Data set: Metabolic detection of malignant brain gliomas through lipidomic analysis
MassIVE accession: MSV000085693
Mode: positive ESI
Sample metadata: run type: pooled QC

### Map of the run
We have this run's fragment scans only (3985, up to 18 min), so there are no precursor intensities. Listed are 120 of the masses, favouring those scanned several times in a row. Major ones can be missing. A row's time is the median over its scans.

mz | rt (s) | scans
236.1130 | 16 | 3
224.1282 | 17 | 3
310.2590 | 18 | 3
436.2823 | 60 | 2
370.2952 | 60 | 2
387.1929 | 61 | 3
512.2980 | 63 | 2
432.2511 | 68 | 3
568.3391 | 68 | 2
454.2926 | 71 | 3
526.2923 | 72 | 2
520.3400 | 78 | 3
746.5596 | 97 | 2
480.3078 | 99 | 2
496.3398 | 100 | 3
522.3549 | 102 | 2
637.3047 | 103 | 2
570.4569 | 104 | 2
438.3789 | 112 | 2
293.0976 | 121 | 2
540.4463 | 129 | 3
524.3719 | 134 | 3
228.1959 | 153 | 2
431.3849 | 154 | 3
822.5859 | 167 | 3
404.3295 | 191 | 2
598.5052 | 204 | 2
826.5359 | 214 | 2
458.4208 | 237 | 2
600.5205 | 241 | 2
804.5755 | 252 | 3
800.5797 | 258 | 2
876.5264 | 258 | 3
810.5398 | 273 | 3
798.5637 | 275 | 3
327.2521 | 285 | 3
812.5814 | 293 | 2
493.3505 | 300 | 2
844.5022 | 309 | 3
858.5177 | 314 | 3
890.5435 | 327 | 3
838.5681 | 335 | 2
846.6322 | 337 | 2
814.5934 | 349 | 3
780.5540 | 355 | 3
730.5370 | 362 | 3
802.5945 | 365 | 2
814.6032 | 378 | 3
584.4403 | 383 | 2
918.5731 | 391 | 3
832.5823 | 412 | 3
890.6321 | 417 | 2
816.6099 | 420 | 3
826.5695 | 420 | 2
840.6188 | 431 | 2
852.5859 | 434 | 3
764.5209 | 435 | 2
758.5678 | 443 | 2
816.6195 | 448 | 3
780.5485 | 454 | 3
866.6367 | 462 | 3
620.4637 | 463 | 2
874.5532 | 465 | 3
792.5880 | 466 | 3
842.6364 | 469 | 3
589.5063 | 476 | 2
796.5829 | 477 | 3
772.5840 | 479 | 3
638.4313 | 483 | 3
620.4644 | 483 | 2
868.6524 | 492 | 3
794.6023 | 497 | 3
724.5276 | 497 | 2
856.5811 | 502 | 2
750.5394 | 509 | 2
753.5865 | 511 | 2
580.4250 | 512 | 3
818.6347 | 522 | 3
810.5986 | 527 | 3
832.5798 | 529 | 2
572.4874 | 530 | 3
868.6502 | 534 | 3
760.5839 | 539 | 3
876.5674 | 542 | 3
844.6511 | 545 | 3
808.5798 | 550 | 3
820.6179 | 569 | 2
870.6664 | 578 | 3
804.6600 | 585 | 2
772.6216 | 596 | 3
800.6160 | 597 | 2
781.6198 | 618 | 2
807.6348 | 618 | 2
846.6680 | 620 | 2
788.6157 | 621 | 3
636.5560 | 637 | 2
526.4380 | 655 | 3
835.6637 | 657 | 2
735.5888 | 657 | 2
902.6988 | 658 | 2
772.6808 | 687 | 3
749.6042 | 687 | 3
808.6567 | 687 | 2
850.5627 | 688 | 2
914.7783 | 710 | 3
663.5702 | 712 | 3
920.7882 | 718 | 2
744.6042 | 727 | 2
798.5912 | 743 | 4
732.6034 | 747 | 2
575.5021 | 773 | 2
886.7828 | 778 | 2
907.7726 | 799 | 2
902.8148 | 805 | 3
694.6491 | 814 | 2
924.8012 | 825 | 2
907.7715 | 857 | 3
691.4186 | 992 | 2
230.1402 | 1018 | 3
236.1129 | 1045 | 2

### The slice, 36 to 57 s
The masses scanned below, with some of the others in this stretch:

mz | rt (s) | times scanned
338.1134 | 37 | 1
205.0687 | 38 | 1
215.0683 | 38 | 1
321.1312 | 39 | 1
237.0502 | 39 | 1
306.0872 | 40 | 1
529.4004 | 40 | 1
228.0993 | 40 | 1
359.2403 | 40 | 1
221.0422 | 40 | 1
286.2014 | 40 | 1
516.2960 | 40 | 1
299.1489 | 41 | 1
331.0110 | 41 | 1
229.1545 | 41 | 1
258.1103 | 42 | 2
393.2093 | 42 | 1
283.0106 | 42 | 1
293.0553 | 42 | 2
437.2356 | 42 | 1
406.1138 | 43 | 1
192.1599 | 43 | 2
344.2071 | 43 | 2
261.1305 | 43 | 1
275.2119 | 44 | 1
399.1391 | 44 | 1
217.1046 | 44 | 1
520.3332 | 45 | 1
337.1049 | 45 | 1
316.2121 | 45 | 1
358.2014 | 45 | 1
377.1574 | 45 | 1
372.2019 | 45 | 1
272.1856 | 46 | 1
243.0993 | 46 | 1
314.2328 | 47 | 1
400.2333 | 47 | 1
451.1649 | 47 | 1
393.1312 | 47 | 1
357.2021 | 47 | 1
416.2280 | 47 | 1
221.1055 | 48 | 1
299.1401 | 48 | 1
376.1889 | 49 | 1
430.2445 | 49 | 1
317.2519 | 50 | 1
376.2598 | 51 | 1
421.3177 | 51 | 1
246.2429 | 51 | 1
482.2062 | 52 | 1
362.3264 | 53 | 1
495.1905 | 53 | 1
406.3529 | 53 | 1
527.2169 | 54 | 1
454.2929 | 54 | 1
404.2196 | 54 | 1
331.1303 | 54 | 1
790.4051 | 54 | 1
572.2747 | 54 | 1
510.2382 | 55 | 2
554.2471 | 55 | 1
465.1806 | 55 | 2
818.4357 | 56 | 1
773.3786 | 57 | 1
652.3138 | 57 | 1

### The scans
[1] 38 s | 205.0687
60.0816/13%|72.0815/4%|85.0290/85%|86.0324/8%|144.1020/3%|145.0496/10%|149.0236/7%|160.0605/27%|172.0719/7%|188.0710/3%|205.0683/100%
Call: [M+Na]+ of C6H14O6; probably Mannitol, OCC(O)C(O)C(O)C(O)CO or a near isomer. Likely class: Organooxygen compounds. This scan alone may not settle the call.
Annotated peaks: 85.0290 C4H5O2+; 145.0496 C6H9O4+; 205.0683 C6H14NaO6+ precursor

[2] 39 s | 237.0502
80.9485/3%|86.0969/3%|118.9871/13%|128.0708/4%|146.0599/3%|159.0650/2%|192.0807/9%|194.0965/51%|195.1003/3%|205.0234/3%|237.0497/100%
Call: Tentative composition C6H15NaO6P+. This scan alone may not settle the call.

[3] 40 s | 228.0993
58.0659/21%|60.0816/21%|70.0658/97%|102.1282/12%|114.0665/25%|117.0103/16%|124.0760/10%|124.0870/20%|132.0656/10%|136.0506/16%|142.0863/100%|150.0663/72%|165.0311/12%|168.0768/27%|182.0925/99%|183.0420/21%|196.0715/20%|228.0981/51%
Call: C9H14N3O4+; most likely C9H13N3O4 as [M+H]+. No structure assigned.
Annotated peaks: 58.0659 C3H8N+; 60.0816 C3H10N+; 70.0658 C4H8N+; 114.0665 C4H8N3O+; 124.0760 C7H10NO+; 124.0870 C6H10N3+; 132.0656 C5H10NO3+; 136.0506 C6H6N3O+; 142.0863 C7H12NO2+; 150.0663 C7H8N3O+; 165.0311 C7H5N2O3+; 168.0768 C7H10N3O2+; 182.0925 C8H12N3O2+; 183.0420 C7H7N2O4+; 196.0715 C8H10N3O3+; 228.0981 C9H14N3O4+ precursor

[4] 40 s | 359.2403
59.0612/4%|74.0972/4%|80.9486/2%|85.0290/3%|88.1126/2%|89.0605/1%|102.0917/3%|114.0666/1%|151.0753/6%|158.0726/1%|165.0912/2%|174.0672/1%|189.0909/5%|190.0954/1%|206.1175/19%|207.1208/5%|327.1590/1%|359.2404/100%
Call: Composition C17H36NaO6+; not identified further. Another ion of the same compound would help confirm this.

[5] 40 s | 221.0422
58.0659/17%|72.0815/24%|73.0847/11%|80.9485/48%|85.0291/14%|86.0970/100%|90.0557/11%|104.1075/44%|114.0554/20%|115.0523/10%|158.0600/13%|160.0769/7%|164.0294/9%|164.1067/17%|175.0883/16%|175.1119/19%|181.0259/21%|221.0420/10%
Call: Comes out with scan 1, and together they fit one molecule, C6H14O6, as [M+Na]+ there and [M+K]+ here. Going by this scan only: Small ions: 114.0554 C5H8NO2+, 90.0557 C3H8NO2+, 85.0291 C4H5O2+, 72.0815 C4H10N+. No confident formula. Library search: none.

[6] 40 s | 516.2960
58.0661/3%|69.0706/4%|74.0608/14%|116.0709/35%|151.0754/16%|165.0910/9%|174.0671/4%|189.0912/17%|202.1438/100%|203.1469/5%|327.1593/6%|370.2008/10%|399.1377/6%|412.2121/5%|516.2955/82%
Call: [M]+ of C29H42NO7, probably COc1ccc(CC2c3cc(OC)c(OC)cc3CC[N+]2(C)CCC(=O)OCCCCCO)cc1OC.
Annotated peaks: 69.0706 C5H9+; 74.0608 C3H8NO+; 116.0709 C5H10NO2+; 151.0754 C9H11O2+; 165.0910 C10H13O2+; 189.0912 C12H13O2+; 202.1438 C10H20NO3+; 327.1593 C20H23O4+; 370.2008 C22H28NO4+; 412.2121 C24H30NO5+; 516.2955 C29H42NO7+ precursor
Possible structures for C29H42NO7 [M]+ (probability): COc1ccc(CC2c3cc(OC)c(OC)cc3CC[N+]2(C)CCC(=O)OCCCCCO)cc1OC 0.76; none of these 0.24

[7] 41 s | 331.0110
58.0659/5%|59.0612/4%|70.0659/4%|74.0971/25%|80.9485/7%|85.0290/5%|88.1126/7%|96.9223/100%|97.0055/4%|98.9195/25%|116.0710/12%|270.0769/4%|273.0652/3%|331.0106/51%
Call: Tentative composition C7H18KO8P2+. Another ion of the same compound would help confirm this. Some main peaks are unassigned, so the spectrum may be mixed.

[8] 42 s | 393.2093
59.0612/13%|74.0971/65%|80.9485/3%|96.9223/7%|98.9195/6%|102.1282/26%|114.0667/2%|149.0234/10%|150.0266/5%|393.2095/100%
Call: Small ions: 102.1282 C6H16N+, 74.0971 C4H12N+, 59.0612 C2H7N2+. Formula candidates: C14H29N6O7+ 0.11. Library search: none.

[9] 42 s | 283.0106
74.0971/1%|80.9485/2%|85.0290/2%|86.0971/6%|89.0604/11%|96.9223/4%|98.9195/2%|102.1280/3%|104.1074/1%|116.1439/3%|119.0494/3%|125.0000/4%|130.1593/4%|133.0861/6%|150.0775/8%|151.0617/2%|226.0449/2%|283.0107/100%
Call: Small ions: 89.0604 C4H9O2+, 85.0290 C4H5O2+, 74.0971 C4H12N+. Commonly read as 89.0604 (polyethylene glycol unit), though other structures fit. No confident formula. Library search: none.

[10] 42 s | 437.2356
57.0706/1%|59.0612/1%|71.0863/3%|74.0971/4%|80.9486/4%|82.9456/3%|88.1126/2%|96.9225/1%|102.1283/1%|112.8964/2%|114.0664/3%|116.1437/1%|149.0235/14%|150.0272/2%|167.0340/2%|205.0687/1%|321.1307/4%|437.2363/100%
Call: Small ions: 102.1283 C6H16N+, 88.1126 C5H14N+, 74.0971 C4H12N+, 71.0863 C5H11+, 57.0706 C4H9+. No confident formula. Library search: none.

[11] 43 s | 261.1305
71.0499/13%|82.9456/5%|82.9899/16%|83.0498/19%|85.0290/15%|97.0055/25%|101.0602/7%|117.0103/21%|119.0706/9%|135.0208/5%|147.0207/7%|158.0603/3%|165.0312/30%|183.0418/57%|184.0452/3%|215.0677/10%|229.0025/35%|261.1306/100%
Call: Small ions: 119.0706 C5H11O3+, 71.0499 C4H7O+. No confident formula. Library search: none.

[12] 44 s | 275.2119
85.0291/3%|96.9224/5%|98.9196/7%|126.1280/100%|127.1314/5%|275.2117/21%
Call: [M+H]+ of C17H26N2O; a weak lead is Ropivacaine, CCCN1CCCCC1C(=O)Nc1c(C)cccc1C or something close to it. This scan alone may not settle the call.
Annotated peaks: 126.1280 C8H16N+; 275.2117 C17H27N2O+ precursor
Possible structures for C17H26N2O [M+H]+ (probability): Ropivacaine, CCCN1CCCCC1C(=O)Nc1c(C)cccc1C 0.36; none of these 0.64

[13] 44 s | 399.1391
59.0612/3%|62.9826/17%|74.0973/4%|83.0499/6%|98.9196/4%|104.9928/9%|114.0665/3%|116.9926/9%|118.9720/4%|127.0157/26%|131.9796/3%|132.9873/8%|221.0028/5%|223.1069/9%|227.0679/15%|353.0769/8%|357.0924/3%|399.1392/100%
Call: Mass differences fit C3H6 to 357.0924, C6H8O6 to 223.1069. Small ions: 83.0499 C5H7O+, 74.0973 C4H12N+, 59.0612 C2H7N2+. No confident formula. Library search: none.

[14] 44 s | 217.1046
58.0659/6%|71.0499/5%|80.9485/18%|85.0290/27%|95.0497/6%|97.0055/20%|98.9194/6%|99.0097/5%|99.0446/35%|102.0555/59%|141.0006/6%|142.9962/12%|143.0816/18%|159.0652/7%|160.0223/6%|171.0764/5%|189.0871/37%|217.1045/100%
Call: Small ions: 143.0816 C6H11N2O2+. No confident formula. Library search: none.

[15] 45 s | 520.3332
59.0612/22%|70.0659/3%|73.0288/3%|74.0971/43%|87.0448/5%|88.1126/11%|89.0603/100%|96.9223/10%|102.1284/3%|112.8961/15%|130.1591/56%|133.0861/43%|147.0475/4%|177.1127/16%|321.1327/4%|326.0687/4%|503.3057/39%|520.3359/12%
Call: Tentative composition C22H50NO12+.
Annotated peaks: 87.0448 C4H7O2+; 89.0603 C4H9O2+; 133.0861 C6H13O3+; 177.1127 C8H17O4+; 503.3057 C22H47O12+; 520.3359 C22H50NO12+ precursor

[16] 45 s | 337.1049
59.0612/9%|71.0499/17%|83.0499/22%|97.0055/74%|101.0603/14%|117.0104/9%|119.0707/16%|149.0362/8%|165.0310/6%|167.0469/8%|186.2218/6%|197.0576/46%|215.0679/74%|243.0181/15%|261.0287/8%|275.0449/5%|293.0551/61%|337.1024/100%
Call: Small ions: 119.0707 C5H11O3+, 83.0499 C5H7O+, 71.0499 C4H7O+, 59.0612 C2H7N2+. No confident formula. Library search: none.

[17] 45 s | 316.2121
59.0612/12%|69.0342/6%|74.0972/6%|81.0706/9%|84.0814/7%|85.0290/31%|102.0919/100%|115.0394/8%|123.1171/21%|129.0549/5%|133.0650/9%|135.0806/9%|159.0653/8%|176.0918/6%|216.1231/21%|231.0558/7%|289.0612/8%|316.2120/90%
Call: Tentative composition C16H30NO5+.
Annotated peaks: 69.0342 C4H5O+; 74.0972 C4H12N+; 81.0706 C6H9+; 84.0814 C5H10N+; 85.0290 C4H5O2+; 102.0919 C5H12NO+; 115.0394 C5H7O3+; 123.1171 C9H15+; 129.0549 C6H9O3+; 133.0650 C9H9O+; 135.0806 C9H11O+; 159.0653 C7H11O4+; 176.0918 C7H14NO4+; 216.1231 C10H18NO4+; 316.2120 C16H30NO5+ precursor
Possible structures for C16H29NO5 [M+H]+ (probability): COC(=O)CCC(=O)OCCN1C(C)(C)CC(O)CC1(C)C 0.43; C=C(CC(=O)OC)OOCCN1C(C)(C)CC(O)CC1(C)C 0.07; none of these 0.50

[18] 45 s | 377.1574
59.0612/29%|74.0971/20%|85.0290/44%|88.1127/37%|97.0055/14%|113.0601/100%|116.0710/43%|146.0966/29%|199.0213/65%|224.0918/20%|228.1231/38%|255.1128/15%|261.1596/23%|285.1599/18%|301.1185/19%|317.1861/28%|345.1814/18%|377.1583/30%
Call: Tentative composition C18H26NaO7+. Some main peaks are unassigned, so the spectrum may be mixed.

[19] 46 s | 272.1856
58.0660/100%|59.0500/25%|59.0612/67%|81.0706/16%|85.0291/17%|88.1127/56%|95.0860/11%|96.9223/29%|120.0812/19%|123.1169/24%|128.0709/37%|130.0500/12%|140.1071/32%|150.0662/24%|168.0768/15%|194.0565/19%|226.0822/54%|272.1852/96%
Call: C14H26NO4+; most likely C14H25NO4 as [M+H]+. No structure assigned.
Annotated peaks: 58.0660 C3H8N+; 59.0500 C3H7O+; 81.0706 C6H9+; 85.0291 C4H5O2+; 88.1127 C5H14N+; 95.0860 C7H11+; 120.0812 C8H10N+; 123.1169 C9H15+; 128.0709 C6H10NO2+; 130.0500 C5H8NO3+; 140.1071 C8H14NO+; 272.1852 C14H26NO4+ precursor
Possible structures for C14H25NO4 [M+H]+ (probability): CC1(C)CC(OC(=O)CCCC(=O)O)CC(C)(C)N1 0.27; COC(=O)CCC(=O)OC1CC(C)(C)NC(C)(C)C1 0.21; none of these 0.52

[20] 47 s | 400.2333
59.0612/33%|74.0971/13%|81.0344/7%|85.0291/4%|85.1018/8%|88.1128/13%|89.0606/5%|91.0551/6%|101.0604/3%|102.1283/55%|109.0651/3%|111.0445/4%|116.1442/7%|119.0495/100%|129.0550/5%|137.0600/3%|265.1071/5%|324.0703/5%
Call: Small ions: 116.1442 C7H18N+, 102.1283 C6H16N+, 91.0551 C7H7+, 89.0606 C4H9O2+, 88.1128 C5H14N+, 85.1018 C6H13+, 81.0344 C5H5O+, 74.0971 C4H12N+, 59.0612 C2H7N2+. Formula candidates: C21H30N5O3+ 0.16. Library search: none.

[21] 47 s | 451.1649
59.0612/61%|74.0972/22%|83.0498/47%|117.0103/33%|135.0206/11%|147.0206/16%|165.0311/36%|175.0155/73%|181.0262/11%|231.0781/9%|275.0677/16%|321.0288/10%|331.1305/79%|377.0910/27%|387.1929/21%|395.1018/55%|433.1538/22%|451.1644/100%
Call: Small ions: 74.0972 C4H12N+, 59.0612 C2H7N2+. Formula candidates: C21H28N2O7P+ 0.09. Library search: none.

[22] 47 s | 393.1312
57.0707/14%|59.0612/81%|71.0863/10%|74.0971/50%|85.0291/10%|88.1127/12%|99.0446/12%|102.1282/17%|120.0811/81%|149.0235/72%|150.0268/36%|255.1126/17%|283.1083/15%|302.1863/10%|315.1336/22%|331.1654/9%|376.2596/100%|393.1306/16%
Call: Small ions: 120.0811 C8H10N+, 102.1282 C6H16N+, 88.1127 C5H14N+, 85.0291 C4H5O2+, 74.0971 C4H12N+, 71.0863 C5H11+, 59.0612 C2H7N2+, 57.0707 C4H9+. Commonly read as 120.0811 (phenylalanine immonium), though other structures fit. No confident formula. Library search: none.

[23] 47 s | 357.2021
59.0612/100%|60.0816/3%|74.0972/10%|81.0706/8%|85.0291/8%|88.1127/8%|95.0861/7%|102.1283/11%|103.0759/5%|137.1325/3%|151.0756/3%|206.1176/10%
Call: Tentative composition C20H30NaO4+. This spectrum alone may not be enough to confirm it. Some main peaks are unassigned, so the spectrum may be mixed.

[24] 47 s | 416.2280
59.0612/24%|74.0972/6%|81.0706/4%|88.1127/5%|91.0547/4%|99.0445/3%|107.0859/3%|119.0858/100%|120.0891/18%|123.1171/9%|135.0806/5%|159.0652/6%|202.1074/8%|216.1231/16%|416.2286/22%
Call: C20H34NO8+; most likely C20H33NO8 as [M+H]+. No structure assigned. This scan alone may not settle the call.
Annotated peaks: 74.0972 C4H12N+; 81.0706 C6H9+; 88.1127 C5H14N+; 119.0858 C9H11+; 123.1171 C9H15+; 135.0806 C9H11O+; 159.0652 C7H11O4+; 202.1074 C9H16NO4+; 216.1231 C10H18NO4+; 416.2286 C20H34NO8+ precursor

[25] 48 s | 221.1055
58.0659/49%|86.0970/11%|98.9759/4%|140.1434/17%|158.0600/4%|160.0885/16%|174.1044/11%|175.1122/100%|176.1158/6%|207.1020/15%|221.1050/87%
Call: Small ions: 140.1434 C9H18N+, 86.0970 C5H12N+, 58.0659 C3H8N+. No confident formula. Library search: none.

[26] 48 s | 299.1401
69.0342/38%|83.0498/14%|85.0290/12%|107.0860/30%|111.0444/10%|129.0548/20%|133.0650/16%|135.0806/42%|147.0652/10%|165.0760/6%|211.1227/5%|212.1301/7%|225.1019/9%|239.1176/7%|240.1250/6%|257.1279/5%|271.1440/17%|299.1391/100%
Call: Formula candidates: C17H19N2O3+ 0.61. Top candidate: [M+H]+ of C17H18N2O3. Assuming C17H19N2O3+: assigned ions: 271.1440 C16H19N2O2+, 257.1279 C15H17N2O2+, 239.1176 C15H15N2O+, 225.1019 C14H13N2O+, 211.1227 C14H15N2+, 135.0806 C9H11O+, 133.0650 C9H9O+, 129.0548 C6H9O3+, 111.0444 C6H7O2+, 107.0860 C8H11+, 85.0290 C4H5O2+, 83.0498 C5H7O+, 69.0342 C4H5O+. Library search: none.

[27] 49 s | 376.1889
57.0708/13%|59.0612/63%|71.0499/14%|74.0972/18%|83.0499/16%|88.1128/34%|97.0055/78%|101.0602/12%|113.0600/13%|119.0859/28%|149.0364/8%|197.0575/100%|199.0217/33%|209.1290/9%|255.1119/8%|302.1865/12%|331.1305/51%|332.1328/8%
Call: Small ions: 119.0859 C9H11+, 88.1128 C5H14N+, 83.0499 C5H7O+, 74.0972 C4H12N+, 71.0499 C4H7O+, 59.0612 C2H7N2+, 57.0708 C4H9+. No confident formula. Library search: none.

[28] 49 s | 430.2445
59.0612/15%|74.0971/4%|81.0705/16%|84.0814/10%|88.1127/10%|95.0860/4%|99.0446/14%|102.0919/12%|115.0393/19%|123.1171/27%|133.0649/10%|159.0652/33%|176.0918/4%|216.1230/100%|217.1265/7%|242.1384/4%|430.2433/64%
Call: [M+H]+ of C21H35NO8, probably COC(=O)CCC(=O)OCCN1C(C)(C)CC(OC(=O)CCC(=O)OC)CC1(C)C.
Annotated peaks: 74.0971 C4H12N+; 81.0705 C6H9+; 84.0814 C5H10N+ tetrahydropyridinium (piperidine type); 88.1127 C5H14N+; 99.0446 C5H7O2+; 102.0919 C5H12NO+; 115.0393 C5H7O3+; 123.1171 C9H15+; 133.0649 C9H9O+; 159.0652 C7H11O4+; 176.0918 C7H14NO4+; 216.1230 C10H18NO4+; 242.1384 C12H20NO4+; 430.2433 C21H36NO8+ precursor
Possible structures for C21H35NO8 [M+H]+ (probability): COC(=O)CCC(=O)OCCN1C(C)(C)CC(OC(=O)CCC(=O)OC)CC1(C)C 0.76; none of these 0.24

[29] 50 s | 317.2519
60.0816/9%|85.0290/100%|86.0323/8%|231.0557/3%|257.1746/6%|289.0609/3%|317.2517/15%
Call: Tentative composition C17H34NO4+. The selected precursor is its M+1 isotope peak.

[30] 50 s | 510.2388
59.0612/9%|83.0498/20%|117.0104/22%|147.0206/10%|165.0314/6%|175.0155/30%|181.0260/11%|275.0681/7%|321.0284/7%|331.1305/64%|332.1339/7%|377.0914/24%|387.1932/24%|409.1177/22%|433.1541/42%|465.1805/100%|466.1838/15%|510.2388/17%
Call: Small ions: 59.0612 C2H7N2+. No confident formula. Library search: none.

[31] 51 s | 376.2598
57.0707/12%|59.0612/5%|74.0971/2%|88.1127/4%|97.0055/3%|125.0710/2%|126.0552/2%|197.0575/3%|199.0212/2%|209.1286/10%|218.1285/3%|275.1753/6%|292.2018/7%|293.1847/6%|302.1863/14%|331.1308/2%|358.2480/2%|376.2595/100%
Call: [M+H]+ of C21H33N3O3, probably CC(C)(C)C(=O)Nc1cc(NC(=O)C(C)(C)C)cc(NC(=O)C(C)(C)C)c1.
Annotated peaks: 57.0707 C4H9+; 59.0612 C2H7N2+; 74.0971 C4H12N+; 88.1127 C5H14N+; 125.0710 C6H9N2O+; 126.0552 C6H8NO2+; 209.1286 C11H17N2O2+; 218.1285 C12H16N3O+; 275.1753 C16H23N2O2+; 292.2018 C16H26N3O2+; 302.1863 C17H24N3O2+; 358.2480 C21H32N3O2+; 376.2595 C21H34N3O3+ precursor
Possible structures for C21H33N3O3 [M+H]+ (probability): CC(C)(C)C(=O)Nc1cc(NC(=O)C(C)(C)C)cc(NC(=O)C(C)(C)C)c1 0.72; none of these 0.28

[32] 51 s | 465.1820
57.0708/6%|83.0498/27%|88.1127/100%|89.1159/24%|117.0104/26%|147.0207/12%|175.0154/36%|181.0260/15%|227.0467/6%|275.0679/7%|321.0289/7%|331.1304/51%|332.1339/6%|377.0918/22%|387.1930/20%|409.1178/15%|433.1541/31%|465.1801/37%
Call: Tentative composition C20H35O8P2+. Another ion of the same compound would help confirm this.

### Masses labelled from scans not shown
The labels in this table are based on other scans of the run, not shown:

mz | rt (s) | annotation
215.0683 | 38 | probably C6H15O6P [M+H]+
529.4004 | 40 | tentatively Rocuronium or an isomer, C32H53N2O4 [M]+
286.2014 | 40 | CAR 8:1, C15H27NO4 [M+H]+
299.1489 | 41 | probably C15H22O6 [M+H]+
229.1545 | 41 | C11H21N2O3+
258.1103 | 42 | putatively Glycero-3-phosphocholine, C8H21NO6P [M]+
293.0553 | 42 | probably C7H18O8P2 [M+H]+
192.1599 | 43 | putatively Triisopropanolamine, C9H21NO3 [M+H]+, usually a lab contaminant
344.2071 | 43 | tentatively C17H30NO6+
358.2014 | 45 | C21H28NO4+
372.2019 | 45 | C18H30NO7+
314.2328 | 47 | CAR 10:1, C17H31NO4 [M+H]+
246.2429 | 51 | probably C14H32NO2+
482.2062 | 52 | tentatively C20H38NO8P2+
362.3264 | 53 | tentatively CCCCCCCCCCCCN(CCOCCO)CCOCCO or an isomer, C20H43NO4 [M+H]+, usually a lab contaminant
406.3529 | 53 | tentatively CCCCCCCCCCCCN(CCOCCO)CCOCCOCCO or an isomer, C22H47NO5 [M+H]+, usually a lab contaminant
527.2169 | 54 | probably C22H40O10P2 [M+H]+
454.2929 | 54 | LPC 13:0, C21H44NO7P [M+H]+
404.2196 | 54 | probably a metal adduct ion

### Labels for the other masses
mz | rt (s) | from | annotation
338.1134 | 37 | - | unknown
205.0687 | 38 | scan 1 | likely Mannitol or an isomer, C6H14O6 [M+Na]+
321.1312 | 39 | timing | probably [M+Na]+ of the molecule that gives 299.1489 (C15H22O6)
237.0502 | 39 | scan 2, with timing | probably [M+Na]+ of the molecule that gives 215.0683 (C6H15O6P)
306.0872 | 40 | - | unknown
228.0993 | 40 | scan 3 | probably C9H13N3O4 [M+H]+
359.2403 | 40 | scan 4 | probably C17H36NaO6+
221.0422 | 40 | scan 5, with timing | probably [M+K]+ of the molecule that gives 205.0687 (likely Mannitol or an isomer)
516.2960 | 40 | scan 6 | likely COc1ccc(CC2c3cc(OC)c(OC)cc3CC[N+]2(C)CCC(=O)OCCCCCO)cc1OC, C29H42NO7 [M]+
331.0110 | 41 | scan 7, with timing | probably [M+K]+ of the molecule that gives 293.0553 (C7H18O8P2)
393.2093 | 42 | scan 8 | unknown
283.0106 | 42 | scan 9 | unknown
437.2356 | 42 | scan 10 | unknown
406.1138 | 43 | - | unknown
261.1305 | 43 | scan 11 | unknown
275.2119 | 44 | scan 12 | tentatively Ropivacaine or an isomer, C17H26N2O [M+H]+
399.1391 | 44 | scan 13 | unknown
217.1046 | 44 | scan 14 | unknown
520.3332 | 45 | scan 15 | tentatively C22H50NO12+
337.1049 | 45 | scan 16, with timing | probably [M+K]+ of the molecule that gives 299.1489 (C15H22O6)
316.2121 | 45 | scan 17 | tentatively C16H30NO5+
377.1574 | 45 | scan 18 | tentatively C18H26NaO7+ (the spectrum may be mixed)
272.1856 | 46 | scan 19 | probably C14H25NO4 [M+H]+
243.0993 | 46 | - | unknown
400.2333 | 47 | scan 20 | unknown
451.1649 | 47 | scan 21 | unknown
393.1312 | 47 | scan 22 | unknown
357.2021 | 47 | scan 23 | tentatively C20H30NaO4+ (the spectrum may be mixed)
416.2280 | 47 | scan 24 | probably C20H33NO8 [M+H]+
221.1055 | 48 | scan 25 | unknown
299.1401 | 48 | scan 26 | unknown
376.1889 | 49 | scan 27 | unknown
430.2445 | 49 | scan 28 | likely COC(=O)CCC(=O)OCCN1C(C)(C)CC(OC(=O)CCC(=O)OC)CC1(C)C, C21H35NO8 [M+H]+, usually a lab contaminant
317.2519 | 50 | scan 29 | perhaps an isotope peak of C17H34NO4+
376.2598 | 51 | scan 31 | likely CC(C)(C)C(=O)Nc1cc(NC(=O)C(C)(C)C)cc(NC(=O)C(C)(C)C)c1, C21H33N3O3 [M+H]+, usually a lab contaminant
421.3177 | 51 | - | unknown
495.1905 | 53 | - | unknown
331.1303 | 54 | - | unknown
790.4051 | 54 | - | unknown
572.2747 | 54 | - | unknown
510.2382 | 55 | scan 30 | unknown
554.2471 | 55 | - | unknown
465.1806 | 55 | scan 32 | tentatively C20H35O8P2+
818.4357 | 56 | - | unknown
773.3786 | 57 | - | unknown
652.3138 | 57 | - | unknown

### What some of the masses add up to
- At 38 s, 2 masses probably come from one molecule, likely Mannitol or an isomer (C6H14O6): 205.0687 [M+Na]+ and 221.0422 [M+K]+.
- At 38 s, 2 masses probably come from one molecule, C6H15O6P: 215.0683 [M+H]+ and 237.0502 [M+Na]+.
- At 41 s, 3 masses probably come from one molecule, C15H22O6: 299.1489 [M+H]+, 321.1312 [M+Na]+ and 337.1049 [M+K]+.
- At 42 s, 2 masses probably come from one molecule, C7H18O8P2: 293.0553 [M+H]+ and 331.0110 [M+K]+.